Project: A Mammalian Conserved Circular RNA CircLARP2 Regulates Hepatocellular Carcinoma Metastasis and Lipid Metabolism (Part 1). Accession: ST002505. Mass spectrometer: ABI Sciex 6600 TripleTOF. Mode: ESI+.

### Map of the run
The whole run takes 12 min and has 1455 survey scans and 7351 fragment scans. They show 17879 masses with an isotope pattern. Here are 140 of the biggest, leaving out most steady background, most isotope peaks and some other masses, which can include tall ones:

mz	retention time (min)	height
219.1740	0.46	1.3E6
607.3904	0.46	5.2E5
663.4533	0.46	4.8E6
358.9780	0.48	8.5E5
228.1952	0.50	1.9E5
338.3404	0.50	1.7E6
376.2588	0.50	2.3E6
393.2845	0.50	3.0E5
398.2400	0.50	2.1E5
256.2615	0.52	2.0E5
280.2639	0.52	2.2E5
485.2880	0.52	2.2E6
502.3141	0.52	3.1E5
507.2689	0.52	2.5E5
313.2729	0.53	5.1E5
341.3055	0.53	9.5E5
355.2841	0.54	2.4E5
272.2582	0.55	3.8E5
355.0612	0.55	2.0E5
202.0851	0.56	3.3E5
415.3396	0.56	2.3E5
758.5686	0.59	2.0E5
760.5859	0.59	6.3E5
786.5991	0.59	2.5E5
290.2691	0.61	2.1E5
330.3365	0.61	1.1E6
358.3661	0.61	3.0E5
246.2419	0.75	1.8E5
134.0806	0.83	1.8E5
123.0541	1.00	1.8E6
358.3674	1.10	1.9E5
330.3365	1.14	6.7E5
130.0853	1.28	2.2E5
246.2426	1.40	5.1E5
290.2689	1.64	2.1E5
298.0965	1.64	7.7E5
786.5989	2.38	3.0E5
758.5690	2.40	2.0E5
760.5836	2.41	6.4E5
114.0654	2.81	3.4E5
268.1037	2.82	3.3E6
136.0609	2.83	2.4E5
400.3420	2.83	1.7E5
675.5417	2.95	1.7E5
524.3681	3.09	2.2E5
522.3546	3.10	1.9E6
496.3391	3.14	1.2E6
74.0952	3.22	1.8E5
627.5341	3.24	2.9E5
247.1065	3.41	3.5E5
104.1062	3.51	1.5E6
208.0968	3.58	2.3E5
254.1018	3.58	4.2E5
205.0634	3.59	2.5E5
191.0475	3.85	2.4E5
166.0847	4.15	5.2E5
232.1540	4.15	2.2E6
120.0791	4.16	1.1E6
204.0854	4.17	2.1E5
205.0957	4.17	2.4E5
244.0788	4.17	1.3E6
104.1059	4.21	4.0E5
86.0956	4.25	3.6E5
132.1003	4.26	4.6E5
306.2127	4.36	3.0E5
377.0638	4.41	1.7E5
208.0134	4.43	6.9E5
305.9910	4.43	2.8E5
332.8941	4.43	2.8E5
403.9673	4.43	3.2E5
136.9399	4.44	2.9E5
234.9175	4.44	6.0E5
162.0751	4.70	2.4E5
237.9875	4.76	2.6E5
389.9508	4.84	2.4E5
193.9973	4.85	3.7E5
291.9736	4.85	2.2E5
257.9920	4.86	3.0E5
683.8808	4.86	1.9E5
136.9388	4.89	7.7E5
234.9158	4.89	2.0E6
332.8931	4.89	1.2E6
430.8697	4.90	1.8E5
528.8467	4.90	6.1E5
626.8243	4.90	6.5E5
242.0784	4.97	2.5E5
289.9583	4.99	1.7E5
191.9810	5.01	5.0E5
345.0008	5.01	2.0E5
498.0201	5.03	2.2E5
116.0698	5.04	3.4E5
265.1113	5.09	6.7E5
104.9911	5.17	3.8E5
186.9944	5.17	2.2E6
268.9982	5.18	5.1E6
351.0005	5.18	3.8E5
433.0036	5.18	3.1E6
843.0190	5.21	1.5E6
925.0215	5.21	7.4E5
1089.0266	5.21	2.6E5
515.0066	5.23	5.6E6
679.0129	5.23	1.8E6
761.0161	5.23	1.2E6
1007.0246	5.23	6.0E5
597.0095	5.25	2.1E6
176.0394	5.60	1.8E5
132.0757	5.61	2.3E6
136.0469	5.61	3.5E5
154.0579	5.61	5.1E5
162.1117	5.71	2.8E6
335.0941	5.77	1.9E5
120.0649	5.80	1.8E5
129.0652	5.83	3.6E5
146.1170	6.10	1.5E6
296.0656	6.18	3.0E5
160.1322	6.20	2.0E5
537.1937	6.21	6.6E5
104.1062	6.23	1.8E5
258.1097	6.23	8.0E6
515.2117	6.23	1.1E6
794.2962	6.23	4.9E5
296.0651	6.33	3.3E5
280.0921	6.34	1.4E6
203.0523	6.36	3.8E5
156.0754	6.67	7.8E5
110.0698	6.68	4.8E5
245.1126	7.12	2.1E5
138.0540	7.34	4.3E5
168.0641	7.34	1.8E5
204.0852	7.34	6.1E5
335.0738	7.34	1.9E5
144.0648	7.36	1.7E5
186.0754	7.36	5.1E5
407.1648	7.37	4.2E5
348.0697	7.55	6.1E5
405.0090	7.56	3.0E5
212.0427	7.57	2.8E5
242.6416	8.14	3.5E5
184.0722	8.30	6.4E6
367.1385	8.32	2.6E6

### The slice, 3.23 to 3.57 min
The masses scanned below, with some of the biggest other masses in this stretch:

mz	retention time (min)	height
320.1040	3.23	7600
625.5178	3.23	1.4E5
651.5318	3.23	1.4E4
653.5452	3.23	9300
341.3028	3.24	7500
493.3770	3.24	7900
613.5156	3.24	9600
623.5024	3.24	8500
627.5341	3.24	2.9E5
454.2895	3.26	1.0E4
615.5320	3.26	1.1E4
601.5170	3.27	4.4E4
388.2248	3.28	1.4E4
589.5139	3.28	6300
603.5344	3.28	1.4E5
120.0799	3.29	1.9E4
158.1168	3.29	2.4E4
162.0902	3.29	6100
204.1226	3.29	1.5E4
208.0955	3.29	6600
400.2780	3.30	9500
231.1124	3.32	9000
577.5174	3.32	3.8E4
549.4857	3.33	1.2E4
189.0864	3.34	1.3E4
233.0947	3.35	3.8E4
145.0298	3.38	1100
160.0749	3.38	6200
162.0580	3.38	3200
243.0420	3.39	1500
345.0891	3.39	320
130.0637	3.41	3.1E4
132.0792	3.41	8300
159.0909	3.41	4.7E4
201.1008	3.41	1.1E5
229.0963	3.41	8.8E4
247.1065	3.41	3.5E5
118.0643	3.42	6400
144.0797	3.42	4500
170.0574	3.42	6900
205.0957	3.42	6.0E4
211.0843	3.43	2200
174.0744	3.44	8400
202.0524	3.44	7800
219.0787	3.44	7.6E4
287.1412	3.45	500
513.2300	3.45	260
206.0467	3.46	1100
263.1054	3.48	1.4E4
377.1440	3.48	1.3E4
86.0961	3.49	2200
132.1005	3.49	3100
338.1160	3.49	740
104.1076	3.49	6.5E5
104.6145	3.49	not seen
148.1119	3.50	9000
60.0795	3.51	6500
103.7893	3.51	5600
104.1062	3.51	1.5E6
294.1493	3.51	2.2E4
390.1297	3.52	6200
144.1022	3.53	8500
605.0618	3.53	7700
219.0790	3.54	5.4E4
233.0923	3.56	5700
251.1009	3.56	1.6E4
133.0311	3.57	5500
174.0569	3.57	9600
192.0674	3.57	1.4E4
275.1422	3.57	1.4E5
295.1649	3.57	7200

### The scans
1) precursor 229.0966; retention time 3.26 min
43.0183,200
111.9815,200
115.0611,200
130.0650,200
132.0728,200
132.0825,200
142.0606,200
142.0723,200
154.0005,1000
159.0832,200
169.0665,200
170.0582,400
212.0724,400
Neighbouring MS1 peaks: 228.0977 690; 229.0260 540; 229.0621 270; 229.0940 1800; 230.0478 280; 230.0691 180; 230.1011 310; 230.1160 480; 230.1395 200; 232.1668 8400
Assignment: Composition C13H13N2O2+; not identified further. This scan alone may not settle the call. Much of the strong signal is not assigned to this ion.

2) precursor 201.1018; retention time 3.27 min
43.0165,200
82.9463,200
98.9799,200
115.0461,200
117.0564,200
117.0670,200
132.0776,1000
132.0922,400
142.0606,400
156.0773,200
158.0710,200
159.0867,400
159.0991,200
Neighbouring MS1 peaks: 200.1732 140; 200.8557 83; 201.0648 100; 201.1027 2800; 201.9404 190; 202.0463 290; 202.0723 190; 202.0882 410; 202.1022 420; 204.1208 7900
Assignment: Composition C12H13N2O+; not identified further. This scan alone may not settle the call. Much of the strong signal is not assigned to this ion.

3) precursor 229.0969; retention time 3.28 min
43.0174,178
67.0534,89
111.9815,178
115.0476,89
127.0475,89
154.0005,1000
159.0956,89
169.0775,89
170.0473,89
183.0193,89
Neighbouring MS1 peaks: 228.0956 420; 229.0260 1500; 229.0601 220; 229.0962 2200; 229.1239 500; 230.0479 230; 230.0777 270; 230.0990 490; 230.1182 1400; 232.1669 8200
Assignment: Composition C13H13N2O2+; not identified further. This scan alone may not settle the call. Much of the strong signal is not assigned to this ion. The spectrum may be mixed.

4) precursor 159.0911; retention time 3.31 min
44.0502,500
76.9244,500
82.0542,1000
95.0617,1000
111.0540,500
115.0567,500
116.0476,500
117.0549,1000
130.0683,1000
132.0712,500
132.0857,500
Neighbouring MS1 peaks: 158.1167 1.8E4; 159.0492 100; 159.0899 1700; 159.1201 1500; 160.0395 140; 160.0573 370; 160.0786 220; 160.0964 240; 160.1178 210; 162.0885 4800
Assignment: Composition C10H11N2+; not identified further. This scan alone may not settle the call. Much of the strong signal is not assigned to this ion. The spectrum may be mixed.

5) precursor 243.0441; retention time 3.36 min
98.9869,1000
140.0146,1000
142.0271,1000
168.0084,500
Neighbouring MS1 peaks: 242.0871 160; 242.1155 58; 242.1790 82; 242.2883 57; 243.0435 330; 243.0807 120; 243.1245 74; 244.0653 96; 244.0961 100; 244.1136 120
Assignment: Ion formula probably C9H16KO3S+. This ion alone may not settle the call. Much of the strong signal is not assigned to this ion. The spectrum may be mixed.

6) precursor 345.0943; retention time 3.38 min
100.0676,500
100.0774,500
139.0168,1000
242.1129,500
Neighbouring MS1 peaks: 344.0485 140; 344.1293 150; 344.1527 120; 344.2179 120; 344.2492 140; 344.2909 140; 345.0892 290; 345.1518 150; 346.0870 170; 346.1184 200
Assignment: Ion formula probably C12H22N2NaO4S2+. This ion alone may not settle the call.

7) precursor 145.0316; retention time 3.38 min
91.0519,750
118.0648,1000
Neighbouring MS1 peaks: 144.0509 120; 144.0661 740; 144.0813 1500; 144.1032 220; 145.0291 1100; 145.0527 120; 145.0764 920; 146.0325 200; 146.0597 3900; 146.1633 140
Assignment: Composition C6H9O2S+; not identified further. This ion alone may not settle the call. Much of the strong signal is not assigned to this ion. The spectrum may be mixed.

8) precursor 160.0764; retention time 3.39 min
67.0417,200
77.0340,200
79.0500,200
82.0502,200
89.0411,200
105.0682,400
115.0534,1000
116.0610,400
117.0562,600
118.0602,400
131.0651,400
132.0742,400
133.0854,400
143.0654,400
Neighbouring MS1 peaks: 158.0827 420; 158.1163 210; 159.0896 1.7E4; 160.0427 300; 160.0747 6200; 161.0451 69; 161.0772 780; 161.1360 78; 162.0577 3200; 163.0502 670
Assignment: Ion formula probably C10H10NO+. Much of the strong signal is not assigned to this ion.

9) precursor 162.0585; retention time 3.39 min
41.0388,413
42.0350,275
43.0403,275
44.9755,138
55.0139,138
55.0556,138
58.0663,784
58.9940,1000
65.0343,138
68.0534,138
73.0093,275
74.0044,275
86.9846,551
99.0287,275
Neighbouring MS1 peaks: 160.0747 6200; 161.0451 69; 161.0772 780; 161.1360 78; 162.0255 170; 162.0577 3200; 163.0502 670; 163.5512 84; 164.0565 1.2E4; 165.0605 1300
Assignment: Ion C6H12NO2S+, likely [M+H]+ of C6H11NO2S; structure open. Confidence 0.95. Likely class: Carboxylic acids and derivatives.
Candidates for C6H11NO2S [M+H]+, with the chance of each:
2-ethyl-1,3-thiazolidine-4-carboxylic acid, CCC1NC(C(=O)O)CS1 (0.30)
CC1(C)NC(C(=O)O)CS1 (0.12)
6-methylthiomorpholine-3-carboxylic acid, CC1CNC(C(=O)O)CS1 (0.11)
not listed (0.47)
Assigned peaks:
74.0044 C2H4NS+ loss of C4H8O2
73.0093 C3H5S+ loss of C3H7NO2
58.9940 C2H3S+
58.0663 C3H8N+
42.0350 C2H4N+
41.0388 C3H5+

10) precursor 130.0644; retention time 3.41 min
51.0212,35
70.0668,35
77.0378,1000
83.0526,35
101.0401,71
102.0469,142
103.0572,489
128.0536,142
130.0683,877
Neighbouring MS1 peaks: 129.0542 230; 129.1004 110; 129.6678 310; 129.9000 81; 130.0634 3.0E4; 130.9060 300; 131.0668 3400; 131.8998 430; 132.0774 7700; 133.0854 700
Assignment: [M+H]+ of Quinoline (C9H7N); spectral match. c1ccnc2ccccc12.
Assigned peaks:
77.0378 C6H5+ loss of C3H3N

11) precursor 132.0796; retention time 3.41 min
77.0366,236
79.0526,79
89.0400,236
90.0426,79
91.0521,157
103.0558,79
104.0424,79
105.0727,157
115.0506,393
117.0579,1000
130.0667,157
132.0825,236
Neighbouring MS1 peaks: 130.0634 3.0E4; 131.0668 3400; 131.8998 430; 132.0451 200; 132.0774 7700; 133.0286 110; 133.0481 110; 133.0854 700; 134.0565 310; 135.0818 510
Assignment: Composition C9H10N+; not identified further. This scan alone may not settle the call.

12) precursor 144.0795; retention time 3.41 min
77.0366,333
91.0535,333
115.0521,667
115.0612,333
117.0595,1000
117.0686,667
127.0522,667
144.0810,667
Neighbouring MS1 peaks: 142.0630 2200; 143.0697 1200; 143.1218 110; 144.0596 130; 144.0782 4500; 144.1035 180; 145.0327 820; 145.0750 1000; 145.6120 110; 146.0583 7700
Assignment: Composition C10H10N+; not identified further. This scan alone may not settle the call.

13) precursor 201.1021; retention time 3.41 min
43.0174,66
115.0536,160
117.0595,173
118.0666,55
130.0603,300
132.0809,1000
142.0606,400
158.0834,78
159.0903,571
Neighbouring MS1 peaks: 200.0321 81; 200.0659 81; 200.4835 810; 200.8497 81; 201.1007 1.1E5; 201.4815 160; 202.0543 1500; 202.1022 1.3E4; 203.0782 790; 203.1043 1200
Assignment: Composition C12H13N2O+; not identified further. Confidence 0.98. Likely class: Indoles and derivatives.
Candidates for C12H12N2O [M+H]+, with the chance of each:
CC1=NCC(c2c[nH]c3ccccc23)O1 (in silico) (0.07)
CC(=O)N1C=c2cccc3c2=C(CN3)C1 (0.05)
not listed (0.88)
Assigned peaks:
159.0903 C10H11N2+ loss of C2H2O
132.0809 C9H10N+ loss of C3H3NO
115.0536 C9H7+ loss of C3H6N2O
43.0174 C2H3O+

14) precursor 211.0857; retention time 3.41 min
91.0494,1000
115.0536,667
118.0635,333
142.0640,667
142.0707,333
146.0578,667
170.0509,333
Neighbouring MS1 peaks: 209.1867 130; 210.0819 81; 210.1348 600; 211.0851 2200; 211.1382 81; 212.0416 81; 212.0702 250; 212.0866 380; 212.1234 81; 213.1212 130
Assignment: Composition C13H11N2O+; not identified further. This ion alone may not settle the call. Much of the strong signal is not assigned to this ion.

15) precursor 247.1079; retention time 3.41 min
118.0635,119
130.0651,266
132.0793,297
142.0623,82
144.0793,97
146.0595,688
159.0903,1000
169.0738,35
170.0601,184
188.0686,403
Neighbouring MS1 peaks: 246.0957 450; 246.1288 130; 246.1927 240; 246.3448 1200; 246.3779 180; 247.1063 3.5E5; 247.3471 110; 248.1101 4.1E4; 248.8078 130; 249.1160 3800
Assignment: Level 2: N-Acetyltryptophan | C13H14N2O3 | [M+H]+ | CC(O)=NC(Cc1c[nH]c2ccccc12)C(=O)O. (Organic acids and derivatives / Carboxylic acids and derivatives).
Assigned peaks:
188.0686 C11H10NO2+ (piece *C(Cc1c[nH]c2ccccc12)C(=O)O)
170.0601 C11H8NO+ loss of C2H7NO2
159.0903 C10H11N2+ tryptophan immonium
146.0595 C9H8NO+
144.0793 C10H10N+
132.0793 C9H10N+ (piece *Cc1c[nH]c2ccccc12)
130.0651 C9H8N+ indolylmethyl (quinolinium)
118.0635 C8H8N+ (piece *c1c[nH]c2ccccc12)

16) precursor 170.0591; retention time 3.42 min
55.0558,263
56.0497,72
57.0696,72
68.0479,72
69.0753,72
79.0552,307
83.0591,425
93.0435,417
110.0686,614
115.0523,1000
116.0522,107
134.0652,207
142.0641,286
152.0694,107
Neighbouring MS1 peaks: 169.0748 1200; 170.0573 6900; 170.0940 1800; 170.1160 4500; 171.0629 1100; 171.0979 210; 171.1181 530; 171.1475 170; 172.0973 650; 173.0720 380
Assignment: Ion formula probably C11H8NO+. This ion alone may not settle the call. Much of the strong signal is not assigned to this ion.

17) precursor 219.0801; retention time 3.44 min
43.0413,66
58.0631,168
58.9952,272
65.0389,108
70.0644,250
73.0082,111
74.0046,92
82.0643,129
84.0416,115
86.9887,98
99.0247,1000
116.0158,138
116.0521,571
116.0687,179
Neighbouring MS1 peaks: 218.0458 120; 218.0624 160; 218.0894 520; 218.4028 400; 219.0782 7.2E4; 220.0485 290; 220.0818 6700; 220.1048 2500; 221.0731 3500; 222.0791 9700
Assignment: Ion C8H15N2O3S+, likely [M+H]+ of C8H14N2O3S; structure open. Confidence 0.99.
Candidates for C8H14N2O3S [M+H]+, with the chance of each:
CC1(C)NC(C(=O)NCC(=O)O)CS1 (in silico) (0.11)
CCC1NC(C(=O)NCC(=O)O)CS1 (in silico) (0.06)
C=CCSCC(N)C(=O)NCC(=O)O (in silico) (0.03)
not listed (0.80)
Assigned peaks:
116.0521 C5H10NS+
116.0158 C4H6NOS+
99.0247 C5H7S+
86.9887 C3H3OS+
82.0643 C5H8N+
74.0046 C2H4NS+
70.0644 C4H8N+
65.0389 C5H5+
58.9952 C2H3S+

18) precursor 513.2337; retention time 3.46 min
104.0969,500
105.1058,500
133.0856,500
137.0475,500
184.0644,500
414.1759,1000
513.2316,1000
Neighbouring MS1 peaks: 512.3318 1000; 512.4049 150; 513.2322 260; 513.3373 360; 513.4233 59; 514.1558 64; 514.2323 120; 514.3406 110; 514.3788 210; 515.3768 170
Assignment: Ion C21H38N4NaO7S+, likely [M+Na]+ of C21H38N4O7S; structure open. This ion alone may not settle the call. Confidence 0.81. The spectrum may be mixed.
Assigned peaks:
513.2316 C21H38N4NaO7S+ precursor
184.0644 C5H14NO4S+
133.0856 C6H13O3+

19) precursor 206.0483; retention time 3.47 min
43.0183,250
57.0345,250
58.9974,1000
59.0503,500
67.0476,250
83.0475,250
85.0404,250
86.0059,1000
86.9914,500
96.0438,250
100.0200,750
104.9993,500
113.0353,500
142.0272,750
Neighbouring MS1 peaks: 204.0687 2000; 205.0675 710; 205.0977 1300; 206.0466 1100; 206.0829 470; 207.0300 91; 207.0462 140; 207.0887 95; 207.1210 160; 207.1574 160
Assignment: Ion formula probably C7H12NO4S+. The call may need more than this one scan. Confidence 0.71.
Candidates for C7H11NO4S [M+H]+, with the chance of each:
COC(=O)C1(C)NC(C(=O)O)CS1 (in silico) (0.08)
COC(=O)C1CSC(CC(=O)O)N1 (0.03)
not listed (0.89)
Assigned peaks:
104.9993 C3H5O2S+
100.0200 C4H6NS+
96.0438 C5H6NO+
86.0059 C3H4NS+
83.0475 C5H7O+
59.0503 C3H7O+
57.0345 C3H5O+
43.0183 C2H3O+

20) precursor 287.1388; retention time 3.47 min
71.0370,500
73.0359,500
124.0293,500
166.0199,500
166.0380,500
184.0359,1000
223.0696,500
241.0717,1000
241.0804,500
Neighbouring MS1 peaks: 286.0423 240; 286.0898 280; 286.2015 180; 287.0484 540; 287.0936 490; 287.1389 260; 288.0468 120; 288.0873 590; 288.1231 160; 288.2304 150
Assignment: Ion formula probably C16H19N2O3+. This ion alone may not settle the call. Much of the strong signal is not assigned to this ion. The spectrum may be mixed.

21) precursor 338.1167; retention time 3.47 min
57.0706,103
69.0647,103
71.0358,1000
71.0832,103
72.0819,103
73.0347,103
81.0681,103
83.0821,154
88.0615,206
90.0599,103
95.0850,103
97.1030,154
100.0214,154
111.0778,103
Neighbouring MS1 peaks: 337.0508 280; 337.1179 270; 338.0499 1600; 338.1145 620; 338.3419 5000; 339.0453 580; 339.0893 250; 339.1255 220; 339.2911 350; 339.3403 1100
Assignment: Ion formula probably C15H20N3O4S+. This ion alone may not settle the call. Confidence 0.65. The spectrum may be mixed.
Assigned peaks:
100.0214 C4H6NS+
95.0850 C7H11+
72.0819 C4H10N+
57.0706 C4H9+

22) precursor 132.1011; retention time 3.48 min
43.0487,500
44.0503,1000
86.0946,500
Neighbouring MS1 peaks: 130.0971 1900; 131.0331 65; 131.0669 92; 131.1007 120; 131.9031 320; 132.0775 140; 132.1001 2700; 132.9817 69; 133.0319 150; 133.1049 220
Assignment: Tentatively Leucine, CC(C)CC(N)C(=O)O or a related isomer (C6H13NO2, [M+H]+). Confidence 0.64. Likely class: Carboxylic acids and derivatives.
Assigned peaks:
44.0503 C2H6N+ loss of C4H8O2

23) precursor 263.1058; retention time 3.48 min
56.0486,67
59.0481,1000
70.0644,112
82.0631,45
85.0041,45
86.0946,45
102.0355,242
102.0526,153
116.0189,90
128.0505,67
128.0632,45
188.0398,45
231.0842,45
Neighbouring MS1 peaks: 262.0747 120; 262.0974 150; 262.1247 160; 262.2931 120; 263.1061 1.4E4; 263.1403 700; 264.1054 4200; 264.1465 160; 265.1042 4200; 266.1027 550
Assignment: Composition C10H19N2O4S+; not identified further. This ion alone may not settle the call. Confidence 0.96.
Assigned peaks:
128.0505 C9H6N+
102.0355 C4H8NS+
85.0041 C2HN2O2+
70.0644 C4H8N+
59.0481 C3H7O+
56.0486 C3H6N+

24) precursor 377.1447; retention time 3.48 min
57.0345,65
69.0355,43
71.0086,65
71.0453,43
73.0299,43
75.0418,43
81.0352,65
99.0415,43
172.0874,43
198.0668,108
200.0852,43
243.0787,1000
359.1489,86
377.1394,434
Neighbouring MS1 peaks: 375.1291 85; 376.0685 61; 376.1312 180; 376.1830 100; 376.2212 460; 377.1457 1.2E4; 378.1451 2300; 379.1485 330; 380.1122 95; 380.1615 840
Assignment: [M+H]+ of C17H20N4O6; best candidate, uncertain: Riboflavin, Cc1cc2nc3c(=O)[nH]c(=O)nc-3n(CC(O)C(O)C(O)CO)c2cc1C. Confidence 0.56. Likely class: Pteridines and derivatives.
Candidates for C17H20N4O6 [M+H]+, with the chance of each:
Riboflavin, Cc1cc2nc3c(=O)[nH]c(=O)nc-3n(CC(O)C(O)C(O)CO)c2cc1C (0.56)
not listed (0.44)
Assigned peaks:
198.0668 C11H8N3O+
172.0874 C10H10N3+
57.0345 C3H5O+

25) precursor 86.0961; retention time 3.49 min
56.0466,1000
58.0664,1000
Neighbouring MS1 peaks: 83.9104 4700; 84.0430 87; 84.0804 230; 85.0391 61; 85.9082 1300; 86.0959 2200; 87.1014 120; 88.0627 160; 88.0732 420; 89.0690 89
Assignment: Composition C5H12N+; not identified further. May be an in-source fragment. Confidence 0.99.
Assigned peaks:
58.0664 C3H8N+ loss of C2H4

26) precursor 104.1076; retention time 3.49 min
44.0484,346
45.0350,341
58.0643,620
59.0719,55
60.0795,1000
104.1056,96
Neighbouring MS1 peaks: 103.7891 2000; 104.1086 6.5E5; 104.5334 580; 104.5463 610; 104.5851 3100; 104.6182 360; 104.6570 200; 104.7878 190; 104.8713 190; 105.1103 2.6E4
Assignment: Level 2: Choline | C5H14NO | [M]+ | C[N+](C)(C)CCO.
Assigned peaks:
104.1056 C5H14NO+ precursor
60.0795 C3H10N+ protonated trimethylamine
58.0643 C3H8N+ dimethyliminium
44.0484 C2H6N+ loss of C3H8O

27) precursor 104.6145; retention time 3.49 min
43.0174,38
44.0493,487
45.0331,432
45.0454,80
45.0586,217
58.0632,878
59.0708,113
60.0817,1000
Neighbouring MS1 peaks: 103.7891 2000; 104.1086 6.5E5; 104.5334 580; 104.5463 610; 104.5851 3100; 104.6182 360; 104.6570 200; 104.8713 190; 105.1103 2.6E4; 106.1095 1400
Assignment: Formula: undetermined. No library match.

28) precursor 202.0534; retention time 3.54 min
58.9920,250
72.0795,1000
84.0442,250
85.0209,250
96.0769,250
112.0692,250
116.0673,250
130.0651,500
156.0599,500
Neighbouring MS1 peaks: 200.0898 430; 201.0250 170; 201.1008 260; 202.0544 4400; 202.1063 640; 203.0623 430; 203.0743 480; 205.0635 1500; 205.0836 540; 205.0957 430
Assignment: Composition C8H12NO3S+; not identified further. This ion alone may not settle the call.

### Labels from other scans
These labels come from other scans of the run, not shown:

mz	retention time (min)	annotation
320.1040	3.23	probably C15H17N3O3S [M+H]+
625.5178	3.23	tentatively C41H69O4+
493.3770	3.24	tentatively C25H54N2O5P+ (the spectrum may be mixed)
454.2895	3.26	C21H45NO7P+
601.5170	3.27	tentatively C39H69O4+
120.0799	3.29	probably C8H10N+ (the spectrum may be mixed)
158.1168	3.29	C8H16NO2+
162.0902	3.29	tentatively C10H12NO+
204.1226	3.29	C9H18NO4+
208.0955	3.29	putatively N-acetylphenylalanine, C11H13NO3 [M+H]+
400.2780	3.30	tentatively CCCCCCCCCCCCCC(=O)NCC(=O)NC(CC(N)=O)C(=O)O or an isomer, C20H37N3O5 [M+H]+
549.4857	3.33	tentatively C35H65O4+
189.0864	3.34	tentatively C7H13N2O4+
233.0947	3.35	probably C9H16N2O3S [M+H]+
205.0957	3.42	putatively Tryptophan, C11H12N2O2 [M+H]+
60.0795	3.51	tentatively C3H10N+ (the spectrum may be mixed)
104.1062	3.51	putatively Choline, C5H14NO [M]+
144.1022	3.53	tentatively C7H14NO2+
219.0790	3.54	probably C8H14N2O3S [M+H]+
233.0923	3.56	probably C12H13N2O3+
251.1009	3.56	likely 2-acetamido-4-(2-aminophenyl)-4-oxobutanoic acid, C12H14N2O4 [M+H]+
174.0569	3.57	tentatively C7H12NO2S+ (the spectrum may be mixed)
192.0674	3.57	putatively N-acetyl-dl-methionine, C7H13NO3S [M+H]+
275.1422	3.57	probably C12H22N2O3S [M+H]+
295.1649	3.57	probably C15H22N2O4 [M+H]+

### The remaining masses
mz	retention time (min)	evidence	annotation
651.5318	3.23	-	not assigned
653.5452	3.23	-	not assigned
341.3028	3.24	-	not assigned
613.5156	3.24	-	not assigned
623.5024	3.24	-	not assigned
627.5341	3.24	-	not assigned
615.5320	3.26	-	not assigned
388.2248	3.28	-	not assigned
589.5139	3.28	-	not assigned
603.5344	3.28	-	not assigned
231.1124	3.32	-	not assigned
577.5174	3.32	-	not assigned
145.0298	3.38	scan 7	probably C6H9O2S+ (the spectrum may be mixed)
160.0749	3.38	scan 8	tentatively C10H10NO+ (the spectrum may be mixed)
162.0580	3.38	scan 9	probably C6H11NO2S [M+H]+
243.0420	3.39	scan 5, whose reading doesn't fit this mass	not assigned
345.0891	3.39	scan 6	tentatively C12H22N2NaO4S2+
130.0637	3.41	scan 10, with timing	putatively Quinoline, C9H7N [M+H]+, though it may just be an in-source fragment of the molecule that gives 247.1065 (putatively N-Acetyltryptophan)
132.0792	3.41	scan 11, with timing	C9H10N+, probably an in-source fragment of the molecule that gives 247.1065 (putatively N-Acetyltryptophan)
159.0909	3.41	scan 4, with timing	C10H11N2+, probably an in-source fragment of the molecule that gives 247.1065 (putatively N-Acetyltryptophan)
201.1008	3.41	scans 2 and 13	probably C12H13N2O+ (the spectrum may be mixed)
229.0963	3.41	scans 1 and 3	probably C13H13N2O2+ (the spectrum may be mixed)
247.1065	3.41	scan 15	putatively N-Acetyltryptophan, C13H14N2O3 [M+H]+
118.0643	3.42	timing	probably an in-source fragment of the molecule that gives 247.1065 (putatively N-Acetyltryptophan)
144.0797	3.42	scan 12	probably C10H10N+
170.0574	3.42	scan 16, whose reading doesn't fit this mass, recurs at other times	not assigned (perhaps background, or a peak's tail)
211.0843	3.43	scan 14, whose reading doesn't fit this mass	not assigned
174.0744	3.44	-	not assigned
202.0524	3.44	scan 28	probably C8H12NO3S+
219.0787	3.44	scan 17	probably C8H14N2O3S [M+H]+
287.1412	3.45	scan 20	tentatively C16H19N2O3+ (the spectrum may be mixed)
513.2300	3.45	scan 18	probably C21H38N4O7S [M+Na]+ (the spectrum may be mixed)
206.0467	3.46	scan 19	tentatively C7H12NO4S+
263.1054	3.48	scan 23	probably C10H19N2O4S+
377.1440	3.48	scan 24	tentatively Riboflavin, C17H20N4O6 [M+H]+
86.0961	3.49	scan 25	C5H12N+
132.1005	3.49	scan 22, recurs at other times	tentatively Leucine or an isomer, C6H13NO2 [M+H]+ (perhaps background, or a peak's tail)
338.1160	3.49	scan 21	tentatively C15H20N3O4S+ (the spectrum may be mixed)
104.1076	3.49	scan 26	putatively Choline, C5H14NO [M]+
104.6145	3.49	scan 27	not assigned
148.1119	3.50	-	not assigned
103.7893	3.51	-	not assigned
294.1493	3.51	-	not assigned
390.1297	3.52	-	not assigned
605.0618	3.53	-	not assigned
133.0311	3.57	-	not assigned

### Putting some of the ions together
- At 3.41 min, 4 masses probably come from one molecule, putatively N-Acetyltryptophan (C13H14N2O3): 247.1065 [M+H]+, 118.0643 fragment, 132.0792 fragment and 159.0909 fragment.